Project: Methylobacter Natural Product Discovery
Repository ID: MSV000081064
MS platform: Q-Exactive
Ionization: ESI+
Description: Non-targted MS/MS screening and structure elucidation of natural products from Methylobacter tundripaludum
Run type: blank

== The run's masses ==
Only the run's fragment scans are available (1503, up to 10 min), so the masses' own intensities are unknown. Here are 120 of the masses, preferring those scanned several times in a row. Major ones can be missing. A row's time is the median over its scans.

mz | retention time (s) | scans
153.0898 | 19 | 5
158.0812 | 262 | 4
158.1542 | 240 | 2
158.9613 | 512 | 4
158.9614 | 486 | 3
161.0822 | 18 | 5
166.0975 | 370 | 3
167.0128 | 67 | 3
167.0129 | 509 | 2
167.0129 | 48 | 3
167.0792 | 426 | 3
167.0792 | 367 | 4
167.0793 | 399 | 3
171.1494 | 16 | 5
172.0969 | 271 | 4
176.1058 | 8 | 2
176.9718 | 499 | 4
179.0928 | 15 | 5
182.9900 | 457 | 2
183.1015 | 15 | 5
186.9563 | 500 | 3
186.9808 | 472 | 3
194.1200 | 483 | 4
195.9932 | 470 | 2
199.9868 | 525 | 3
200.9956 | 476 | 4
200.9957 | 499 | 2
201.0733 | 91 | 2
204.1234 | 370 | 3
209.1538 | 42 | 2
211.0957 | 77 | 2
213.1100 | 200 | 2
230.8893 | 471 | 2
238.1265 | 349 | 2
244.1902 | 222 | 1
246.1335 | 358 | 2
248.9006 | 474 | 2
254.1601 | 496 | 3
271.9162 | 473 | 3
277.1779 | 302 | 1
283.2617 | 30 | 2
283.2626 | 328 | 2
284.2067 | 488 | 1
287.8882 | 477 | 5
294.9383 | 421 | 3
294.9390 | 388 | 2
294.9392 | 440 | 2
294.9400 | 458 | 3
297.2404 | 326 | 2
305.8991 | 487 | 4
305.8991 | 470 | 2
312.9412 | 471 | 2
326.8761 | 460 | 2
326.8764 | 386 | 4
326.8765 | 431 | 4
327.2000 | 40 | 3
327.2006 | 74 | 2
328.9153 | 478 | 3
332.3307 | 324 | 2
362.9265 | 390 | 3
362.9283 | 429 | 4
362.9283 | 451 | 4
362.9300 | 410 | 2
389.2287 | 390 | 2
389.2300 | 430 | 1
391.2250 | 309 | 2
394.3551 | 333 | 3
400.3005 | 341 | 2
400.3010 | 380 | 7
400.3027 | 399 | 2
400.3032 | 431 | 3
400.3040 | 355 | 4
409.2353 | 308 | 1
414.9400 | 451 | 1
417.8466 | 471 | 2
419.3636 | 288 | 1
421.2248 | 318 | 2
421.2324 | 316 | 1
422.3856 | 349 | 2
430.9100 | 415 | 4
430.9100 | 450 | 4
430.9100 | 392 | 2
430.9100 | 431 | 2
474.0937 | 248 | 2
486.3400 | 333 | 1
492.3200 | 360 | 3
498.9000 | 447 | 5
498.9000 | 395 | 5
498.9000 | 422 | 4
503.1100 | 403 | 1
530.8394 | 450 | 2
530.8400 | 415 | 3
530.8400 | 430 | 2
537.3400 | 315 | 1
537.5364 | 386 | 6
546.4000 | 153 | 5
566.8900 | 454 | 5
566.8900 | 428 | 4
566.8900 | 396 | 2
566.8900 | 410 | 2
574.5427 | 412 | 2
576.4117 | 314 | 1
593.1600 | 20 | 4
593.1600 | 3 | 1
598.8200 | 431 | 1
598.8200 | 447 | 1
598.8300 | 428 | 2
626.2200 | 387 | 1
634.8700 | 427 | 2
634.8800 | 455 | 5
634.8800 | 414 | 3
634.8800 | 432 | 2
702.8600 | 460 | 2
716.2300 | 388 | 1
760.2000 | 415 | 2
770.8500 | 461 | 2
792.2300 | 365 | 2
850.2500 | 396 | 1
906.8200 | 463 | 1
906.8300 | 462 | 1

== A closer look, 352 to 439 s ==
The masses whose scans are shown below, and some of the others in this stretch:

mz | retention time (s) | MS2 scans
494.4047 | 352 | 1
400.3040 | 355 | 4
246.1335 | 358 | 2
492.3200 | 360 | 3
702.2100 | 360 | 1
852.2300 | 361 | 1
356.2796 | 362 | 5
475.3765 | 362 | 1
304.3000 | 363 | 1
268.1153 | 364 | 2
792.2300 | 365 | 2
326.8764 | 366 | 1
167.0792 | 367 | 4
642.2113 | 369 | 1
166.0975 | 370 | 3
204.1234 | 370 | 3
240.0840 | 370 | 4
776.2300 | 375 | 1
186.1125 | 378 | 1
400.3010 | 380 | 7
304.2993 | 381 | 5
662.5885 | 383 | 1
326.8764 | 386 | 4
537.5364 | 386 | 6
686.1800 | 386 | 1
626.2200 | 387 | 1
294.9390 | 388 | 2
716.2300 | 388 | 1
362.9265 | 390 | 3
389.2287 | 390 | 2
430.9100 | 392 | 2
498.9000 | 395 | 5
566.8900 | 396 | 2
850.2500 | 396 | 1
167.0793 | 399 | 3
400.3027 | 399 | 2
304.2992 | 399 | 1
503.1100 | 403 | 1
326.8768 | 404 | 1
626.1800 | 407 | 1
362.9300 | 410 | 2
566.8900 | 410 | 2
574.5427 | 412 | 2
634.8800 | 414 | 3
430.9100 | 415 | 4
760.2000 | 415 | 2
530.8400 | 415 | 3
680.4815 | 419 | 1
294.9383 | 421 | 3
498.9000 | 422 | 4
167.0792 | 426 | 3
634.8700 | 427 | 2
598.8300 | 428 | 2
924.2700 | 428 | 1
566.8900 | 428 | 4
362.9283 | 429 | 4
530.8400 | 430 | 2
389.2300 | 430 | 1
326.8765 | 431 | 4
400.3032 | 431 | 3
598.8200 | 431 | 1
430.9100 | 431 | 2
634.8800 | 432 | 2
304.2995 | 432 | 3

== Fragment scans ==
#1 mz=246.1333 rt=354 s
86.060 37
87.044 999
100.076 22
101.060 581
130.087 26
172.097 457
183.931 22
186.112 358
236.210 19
Likely formula C11H19NO5 ([M+H]+, ion C11H20NO5+). Likely class: Carboxylic acids and derivatives.
Chance of each structure for C11H19NO5 [M+H]+: CCC(=O)OCCN(CCOC(C)=O)C(C)=O (in silico): 0.14; CCC(=O)N(CCOC(C)=O)CCOC(C)=O (in silico): 0.05; something else: 0.81
Assigned peaks: 87.044: C4H7O2+; 101.060: C5H9O2+; 172.097: C8H14NO3+ (loss of C3H6O2); 186.112: C9H16NO3+ (loss of C2H4O2)

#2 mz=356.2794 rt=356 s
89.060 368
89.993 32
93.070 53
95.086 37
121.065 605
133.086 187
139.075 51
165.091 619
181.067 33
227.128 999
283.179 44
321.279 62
[M+NH4]+ of C20H34O4; a weak lead is CC(C)(C)CC(C)(C)c1ccc(OCCOCCOCCO)cc1 or something close to it.
Chance of each structure for C20H34O4 [M+NH4]+: CC(C)(C)CC(C)(C)c1ccc(OCCOCCOCCO)cc1: 0.37; CCCCCC(C)(C)c1ccc(OCCOCCOCCO)cc1: 0.06; something else: 0.57
Assigned peaks: 93.070: C7H9+; 121.065: C8H9O+; 139.075: C8H11O2+; 165.091: C10H13O2+; 227.128: C12H19O4+

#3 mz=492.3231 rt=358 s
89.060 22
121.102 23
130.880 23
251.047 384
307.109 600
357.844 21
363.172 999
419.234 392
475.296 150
[M+NH4]+ of C28H43O4P; best candidate, uncertain: bis(2,4-ditert-butylphenyl) hydrogen phosphate, CC(C)(C)c1ccc(OP(=O)(O)Oc2ccc(C(C)(C)C)cc2C(C)(C)C)c(C(C)(C)C)c1. Likely class: Organic phosphoric acids and derivatives.
Chance of each structure for C28H43O4P [M+NH4]+: bis(2,4-ditert-butylphenyl) hydrogen phosphate, CC(C)(C)c1ccc(OP(=O)(O)Oc2ccc(C(C)(C)C)cc2C(C)(C)C)c(C(C)(C)C)c1: 0.63; bis(2,6-ditert-butylphenyl) hydrogen phosphate, CC(C)(C)c1cccc(C(C)(C)C)c1OP(=O)(O)Oc1c(C(C)(C)C)cccc1C(C)(C)C: 0.04; bis(3,5-ditert-butylphenyl) hydrogen phosphate, CC(C)(C)c1cc(OP(=O)(O)Oc2cc(C(C)(C)C)cc(C(C)(C)C)c2)cc(C(C)(C)C)c1: 0.03; something else: 0.30
Assigned peaks: 251.047: C12H12O4P+; 307.109: C16H20O4P+; 363.172: C20H28O4P+; 419.234: C24H36O4P+ (loss of C4H11N); 475.296: C28H44O4P+ (loss of NH3)

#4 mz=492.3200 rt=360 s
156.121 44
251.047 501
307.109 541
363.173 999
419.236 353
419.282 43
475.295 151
[M+NH4]+ of C28H43O4P; best candidate, uncertain: bis(2,4-ditert-butylphenyl) hydrogen phosphate, CC(C)(C)c1ccc(OP(=O)(O)Oc2ccc(C(C)(C)C)cc2C(C)(C)C)c(C(C)(C)C)c1.
Chance of each structure for C28H43O4P [M+NH4]+: bis(2,4-ditert-butylphenyl) hydrogen phosphate, CC(C)(C)c1ccc(OP(=O)(O)Oc2ccc(C(C)(C)C)cc2C(C)(C)C)c(C(C)(C)C)c1: 0.63; bis(2,6-ditert-butylphenyl) hydrogen phosphate, CC(C)(C)c1cccc(C(C)(C)C)c1OP(=O)(O)Oc1c(C(C)(C)C)cccc1C(C)(C)C: 0.04; bis(3,5-ditert-butylphenyl) hydrogen phosphate, CC(C)(C)c1cc(OP(=O)(O)Oc2cc(C(C)(C)C)cc(C(C)(C)C)c2)cc(C(C)(C)C)c1: 0.03; something else: 0.30
Assigned peaks: 251.047: C12H12O4P+; 307.109: C16H20O4P+; 363.173: C20H28O4P+; 419.236: C24H36O4P+ (loss of C4H11N); 475.295: C28H44O4P+ (loss of NH3)

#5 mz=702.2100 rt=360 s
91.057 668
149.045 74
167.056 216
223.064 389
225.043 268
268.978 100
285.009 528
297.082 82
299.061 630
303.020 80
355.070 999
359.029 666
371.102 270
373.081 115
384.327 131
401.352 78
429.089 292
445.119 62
Likely siloxane background ion.

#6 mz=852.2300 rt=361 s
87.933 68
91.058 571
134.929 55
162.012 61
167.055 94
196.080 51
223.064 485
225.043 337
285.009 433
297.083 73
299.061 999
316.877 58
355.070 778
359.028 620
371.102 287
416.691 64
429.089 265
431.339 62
Likely siloxane background ion.

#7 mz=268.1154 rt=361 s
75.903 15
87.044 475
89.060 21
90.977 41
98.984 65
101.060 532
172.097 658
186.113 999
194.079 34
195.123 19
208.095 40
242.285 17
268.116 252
Likely formula C11H19NO5 ([M+Na]+, ion C11H19NNaO5+). This ion alone may not settle the call.
Assigned peaks: 87.044: C4H7O2+; 101.060: C5H9O2+; 172.097: C8H14NO3+ (loss of C3H5NaO2); 186.113: C9H16NO3+ (loss of C2H3NaO2); 208.095: C9H15NNaO3+ (loss of C2H4O2); 268.116: C11H19NNaO5+ precursor

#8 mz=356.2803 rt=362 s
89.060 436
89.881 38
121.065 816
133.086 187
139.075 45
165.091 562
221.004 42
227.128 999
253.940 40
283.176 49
[M+NH4]+ of C20H34O4; a weak lead is CC(C)(C)CC(C)(C)c1ccc(OCCOCCOCCO)cc1 or something close to it.
Chance of each structure for C20H34O4 [M+NH4]+: CC(C)(C)CC(C)(C)c1ccc(OCCOCCOCCO)cc1: 0.37; CCCCCC(C)(C)c1ccc(OCCOCCOCCO)cc1: 0.06; something else: 0.57
Assigned peaks: 121.065: C8H9O+; 139.075: C8H11O2+; 165.091: C10H13O2+; 227.128: C12H19O4+

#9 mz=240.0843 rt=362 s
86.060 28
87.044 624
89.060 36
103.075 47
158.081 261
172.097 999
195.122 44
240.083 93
Fragments with one fitting formula: 87.044 C4H7O2+. Candidate ion formulas, none certain: C11H14NO5+, score 0.35.

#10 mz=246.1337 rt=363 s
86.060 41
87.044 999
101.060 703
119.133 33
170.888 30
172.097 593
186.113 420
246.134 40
Likely formula C11H19NO5 ([M+H]+, ion C11H20NO5+).
Chance of each structure for C11H19NO5 [M+H]+: CCC(=O)OCCN(CCOC(C)=O)C(C)=O (in silico): 0.14; CCC(=O)N(CCOC(C)=O)CCOC(C)=O (in silico): 0.05; something else: 0.81
Assigned peaks: 86.060: C4H8NO+; 87.044: C4H7O2+; 101.060: C5H9O2+; 172.097: C8H14NO3+ (loss of C3H6O2); 186.113: C9H16NO3+ (loss of C2H4O2); 246.134: C11H20NO5+ precursor

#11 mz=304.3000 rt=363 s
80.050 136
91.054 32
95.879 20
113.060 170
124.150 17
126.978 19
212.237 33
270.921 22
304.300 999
Tentative composition C21H38N+.

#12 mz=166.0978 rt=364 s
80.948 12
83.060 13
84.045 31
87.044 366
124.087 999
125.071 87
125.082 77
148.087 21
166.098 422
Likely formula C8H11N3O ([M+H]+, ion C8H12N3O+).
Chance of each structure for C8H11N3O [M+H]+: N-(2,5-dimethylpyrimidin-4-yl)acetamide, CC(=O)Nc1nc(C)ncc1C (in silico): 0.07; N-(4,6-dimethylpyrimidin-2-yl)acetamide, CC(=O)Nc1nc(C)cc(C)n1: 0.05; something else: 0.88
Assigned peaks: 124.087: C6H10N3+ (loss of C2H2O); 125.071: C6H9N2O+ (loss of C2H3N); 166.098: C8H12N3O+ precursor

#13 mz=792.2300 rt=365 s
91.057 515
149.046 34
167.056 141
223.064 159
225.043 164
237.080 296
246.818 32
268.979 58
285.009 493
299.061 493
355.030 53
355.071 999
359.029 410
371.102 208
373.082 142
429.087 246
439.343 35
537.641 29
Likely siloxane background ion.

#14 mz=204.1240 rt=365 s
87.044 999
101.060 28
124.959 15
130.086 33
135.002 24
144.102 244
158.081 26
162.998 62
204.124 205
Tentative composition C9H18NO4+.
Assigned peaks: 87.044: C4H7O2+; 144.102: C7H14NO2+ (loss of C2H4O2); 204.124: C9H18NO4+ precursor

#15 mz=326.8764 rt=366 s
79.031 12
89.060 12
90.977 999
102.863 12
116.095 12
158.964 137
Likely inorganic or metal-containing ion.

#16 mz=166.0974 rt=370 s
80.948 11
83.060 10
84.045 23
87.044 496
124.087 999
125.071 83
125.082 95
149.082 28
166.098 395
Likely formula C8H11N3O ([M+H]+, ion C8H12N3O+).
Chance of each structure for C8H11N3O [M+H]+: N-(2,5-dimethylpyrimidin-4-yl)acetamide, CC(=O)Nc1nc(C)ncc1C (in silico): 0.07; N-(4,6-dimethylpyrimidin-2-yl)acetamide, CC(=O)Nc1nc(C)cc(C)n1: 0.05; something else: 0.88
Assigned peaks: 124.087: C6H10N3+ (loss of C2H2O); 125.071: C6H9N2O+ (loss of C2H3N); 166.098: C8H12N3O+ precursor

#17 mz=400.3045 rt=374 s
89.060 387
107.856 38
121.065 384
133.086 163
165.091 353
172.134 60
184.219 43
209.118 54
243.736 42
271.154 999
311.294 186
Ion formula C22H42NO5+; adduct and structure open. Likely class: Benzene and substituted derivatives.
Assigned peaks: 121.065: C8H9O+; 165.091: C10H13O2+; 172.134: C9H18NO2+; 209.118: C12H17O3+; 271.154: C14H23O5+; 311.294: C20H39O2+ (loss of C2H3NO3)

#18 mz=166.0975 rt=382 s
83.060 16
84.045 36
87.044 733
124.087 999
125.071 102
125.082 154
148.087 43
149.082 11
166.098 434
Likely formula C8H11N3O ([M+H]+, ion C8H12N3O+).
Chance of each structure for C8H11N3O [M+H]+: N-(2,5-dimethylpyrimidin-4-yl)acetamide, CC(=O)Nc1nc(C)ncc1C (in silico): 0.07; N-(4,6-dimethylpyrimidin-2-yl)acetamide, CC(=O)Nc1nc(C)cc(C)n1: 0.05; something else: 0.88
Assigned peaks: 124.087: C6H10N3+ (loss of C2H2O); 125.071: C6H9N2O+ (loss of C2H3N); 148.087: C8H10N3+ (loss of H2O); 166.098: C8H12N3O+ precursor

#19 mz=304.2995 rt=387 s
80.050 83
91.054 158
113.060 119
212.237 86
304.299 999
Ion formula C21H38N+; adduct and structure open. Likely class: Benzene and substituted derivatives.
Assigned peaks: 80.050: C5H6N+; 91.054: C7H7+; 212.237: C14H30N+ (loss of C7H8); 304.299: C21H38N+ precursor

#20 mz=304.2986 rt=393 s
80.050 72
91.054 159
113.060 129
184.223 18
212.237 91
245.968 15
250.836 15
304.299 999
[M]+ of C21H38N: Benzododecinium, CCCCCCCCCCCC[N+](C)(C)Cc1ccccc1, or an isomer much like it. Likely class: Benzene and substituted derivatives.
Assigned peaks: 80.050: C5H6N+; 91.054: C7H7+; 212.237: C14H30N+ (loss of C7H8); 304.299: C21H38N+ precursor

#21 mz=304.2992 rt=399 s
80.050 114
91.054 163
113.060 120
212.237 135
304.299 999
Ion formula C21H38N+; adduct and structure open.
Assigned peaks: 80.050: C5H6N+; 91.054: C7H7+; 212.237: C14H30N+ (loss of C7H8); 304.299: C21H38N+ precursor

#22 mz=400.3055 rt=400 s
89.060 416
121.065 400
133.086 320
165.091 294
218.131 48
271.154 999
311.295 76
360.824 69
C22H38O5, seen as [M+NH4]+. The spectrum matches misoprostol, CCCCC(C)(O)CC=CC1C(O)CC(=O)C1CCCCCCC(=O)OC (MSI level 2). Alternative with the same formula: Unoprostone (CCCCCCCC(=O)CCC1C(O)CC(O)C1CC=CCCCC(=O)O).
Assigned peaks: 121.065: C8H9O+; 165.091: C10H13O2+; 271.154: C14H23O5+

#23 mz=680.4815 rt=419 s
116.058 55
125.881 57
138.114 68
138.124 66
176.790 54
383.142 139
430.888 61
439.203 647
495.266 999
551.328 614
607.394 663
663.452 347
[M+NH4]+ of C42H63O4P: Tris(2,4-di-tert-butylphenyl)phosphate, CC(C)(C)c1ccc(OP(=O)(Oc2ccc(C(C)(C)C)cc2C(C)(C)C)Oc2ccc(C(C)(C)C)cc2C(C)(C)C)c(C(C)(C)C)c1, or an isomer much like it.
Chance of each structure for C42H63O4P [M+NH4]+: Tris(2,4-di-tert-butylphenyl)phosphate, CC(C)(C)c1ccc(OP(=O)(Oc2ccc(C(C)(C)C)cc2C(C)(C)C)Oc2ccc(C(C)(C)C)cc2C(C)(C)C)c(C(C)(C)C)c1: 0.41; something else: 0.59
Assigned peaks: 383.142: C22H24O4P+; 439.203: C26H32O4P+; 495.266: C30H40O4P+; 551.328: C34H48O4P+; 607.394: C38H56O4P+ (loss of C4H11N); 663.452: C42H64O4P+ (loss of NH3)

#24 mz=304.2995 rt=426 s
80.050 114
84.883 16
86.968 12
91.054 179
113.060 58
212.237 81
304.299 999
[M]+ of C21H38N: Benzododecinium, CCCCCCCCCCCC[N+](C)(C)Cc1ccccc1, or an isomer much like it. Likely class: Benzene and substituted derivatives.
Assigned peaks: 80.050: C5H6N+; 91.054: C7H7+; 212.237: C14H30N+ (loss of C7H8); 304.299: C21H38N+ precursor

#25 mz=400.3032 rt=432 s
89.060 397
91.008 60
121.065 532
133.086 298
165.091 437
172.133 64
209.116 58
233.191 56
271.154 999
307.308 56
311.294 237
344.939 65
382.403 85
Ion formula C22H42NO5+; adduct and structure open. Likely class: Benzene and substituted derivatives.
Assigned peaks: 121.065: C8H9O+; 165.091: C10H13O2+; 172.133: C9H18NO2+; 209.116: C12H17O3+; 271.154: C14H23O5+; 311.294: C20H39O2+ (loss of C2H3NO3)

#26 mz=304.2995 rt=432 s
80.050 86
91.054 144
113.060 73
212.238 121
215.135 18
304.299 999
Ion formula C21H38N+; adduct and structure open.
Assigned peaks: 80.050: C5H6N+; 91.054: C7H7+; 212.238: C14H30N+ (loss of C7H8); 304.299: C21H38N+ precursor

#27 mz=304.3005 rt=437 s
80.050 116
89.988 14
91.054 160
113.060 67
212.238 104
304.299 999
Ion formula C21H38N+; adduct and structure open. Likely class: Benzene and substituted derivatives.
Assigned peaks: 80.050: C5H6N+; 91.054: C7H7+; 212.238: C14H30N+ (loss of C7H8); 304.299: C21H38N+ precursor

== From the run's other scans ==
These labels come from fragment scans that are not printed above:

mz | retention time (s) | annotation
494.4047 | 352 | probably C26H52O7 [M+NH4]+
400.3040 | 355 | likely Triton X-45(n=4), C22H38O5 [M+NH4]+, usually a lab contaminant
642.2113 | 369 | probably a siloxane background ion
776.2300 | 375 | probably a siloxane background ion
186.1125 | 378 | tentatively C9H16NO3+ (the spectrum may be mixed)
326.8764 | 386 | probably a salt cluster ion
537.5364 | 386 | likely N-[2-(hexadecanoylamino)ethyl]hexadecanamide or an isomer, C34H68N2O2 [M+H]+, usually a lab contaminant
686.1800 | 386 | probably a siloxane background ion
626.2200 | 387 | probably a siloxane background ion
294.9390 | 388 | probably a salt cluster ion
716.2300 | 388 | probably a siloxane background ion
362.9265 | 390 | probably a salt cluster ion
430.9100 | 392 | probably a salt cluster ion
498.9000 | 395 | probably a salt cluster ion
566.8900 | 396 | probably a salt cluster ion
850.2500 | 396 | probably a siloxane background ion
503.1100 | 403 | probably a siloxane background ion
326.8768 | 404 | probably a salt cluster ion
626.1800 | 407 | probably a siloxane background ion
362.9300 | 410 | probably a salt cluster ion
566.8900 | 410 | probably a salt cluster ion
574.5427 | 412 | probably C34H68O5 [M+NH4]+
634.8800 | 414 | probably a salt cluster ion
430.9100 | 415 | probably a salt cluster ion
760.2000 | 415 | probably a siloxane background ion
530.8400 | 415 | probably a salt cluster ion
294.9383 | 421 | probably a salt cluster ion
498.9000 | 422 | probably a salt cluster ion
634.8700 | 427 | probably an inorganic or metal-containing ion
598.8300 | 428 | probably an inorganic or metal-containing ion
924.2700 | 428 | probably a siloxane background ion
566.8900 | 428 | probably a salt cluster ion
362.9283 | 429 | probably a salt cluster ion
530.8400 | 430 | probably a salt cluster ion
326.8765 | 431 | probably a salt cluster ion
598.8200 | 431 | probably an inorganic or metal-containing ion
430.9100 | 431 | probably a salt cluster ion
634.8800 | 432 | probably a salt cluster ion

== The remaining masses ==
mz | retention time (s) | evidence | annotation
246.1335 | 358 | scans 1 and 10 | probably C11H19NO5 [M+H]+
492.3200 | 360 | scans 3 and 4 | tentatively bis(2,4-ditert-butylphenyl) hydrogen phosphate, C28H43O4P [M+NH4]+, usually a lab contaminant
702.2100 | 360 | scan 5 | probably a siloxane background ion
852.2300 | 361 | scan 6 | probably a siloxane background ion
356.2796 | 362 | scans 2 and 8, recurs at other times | tentatively CC(C)(C)CC(C)(C)c1ccc(OCCOCCOCCO)cc1 or an isomer, C20H34O4 [M+NH4]+, usually a lab contaminant (perhaps background, or a peak's tail)
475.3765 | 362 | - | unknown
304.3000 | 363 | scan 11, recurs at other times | tentatively C21H38N+ (perhaps background, or a peak's tail)
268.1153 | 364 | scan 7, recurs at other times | probably C11H19NO5 [M+Na]+ (perhaps background, or a peak's tail)
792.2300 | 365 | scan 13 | probably a siloxane background ion
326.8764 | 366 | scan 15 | probably an inorganic or metal-containing ion
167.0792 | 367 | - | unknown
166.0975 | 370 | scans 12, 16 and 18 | probably C8H11N3O [M+H]+
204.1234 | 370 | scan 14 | tentatively C9H18NO4+
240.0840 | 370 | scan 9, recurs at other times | unknown (perhaps background, or a peak's tail)
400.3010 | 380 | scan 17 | C22H42NO5+
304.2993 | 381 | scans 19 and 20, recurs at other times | Benzododecinium or an isomer, C21H38N [M]+, usually a lab contaminant (perhaps background, or a peak's tail)
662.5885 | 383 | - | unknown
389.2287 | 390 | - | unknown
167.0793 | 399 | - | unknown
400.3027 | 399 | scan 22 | putatively misoprostol or an isomer, C22H38O5 [M+NH4]+
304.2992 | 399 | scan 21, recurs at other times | C21H38N+ (perhaps background, or a peak's tail)
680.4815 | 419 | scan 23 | Tris(2,4-di-tert-butylphenyl)phosphate or an isomer, C42H63O4P [M+NH4]+, usually a lab contaminant
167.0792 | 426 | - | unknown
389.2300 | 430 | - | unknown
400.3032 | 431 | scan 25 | C22H42NO5+
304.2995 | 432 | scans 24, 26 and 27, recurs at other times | Benzododecinium or an isomer, C21H38N [M]+, usually a lab contaminant (perhaps background, or a peak's tail)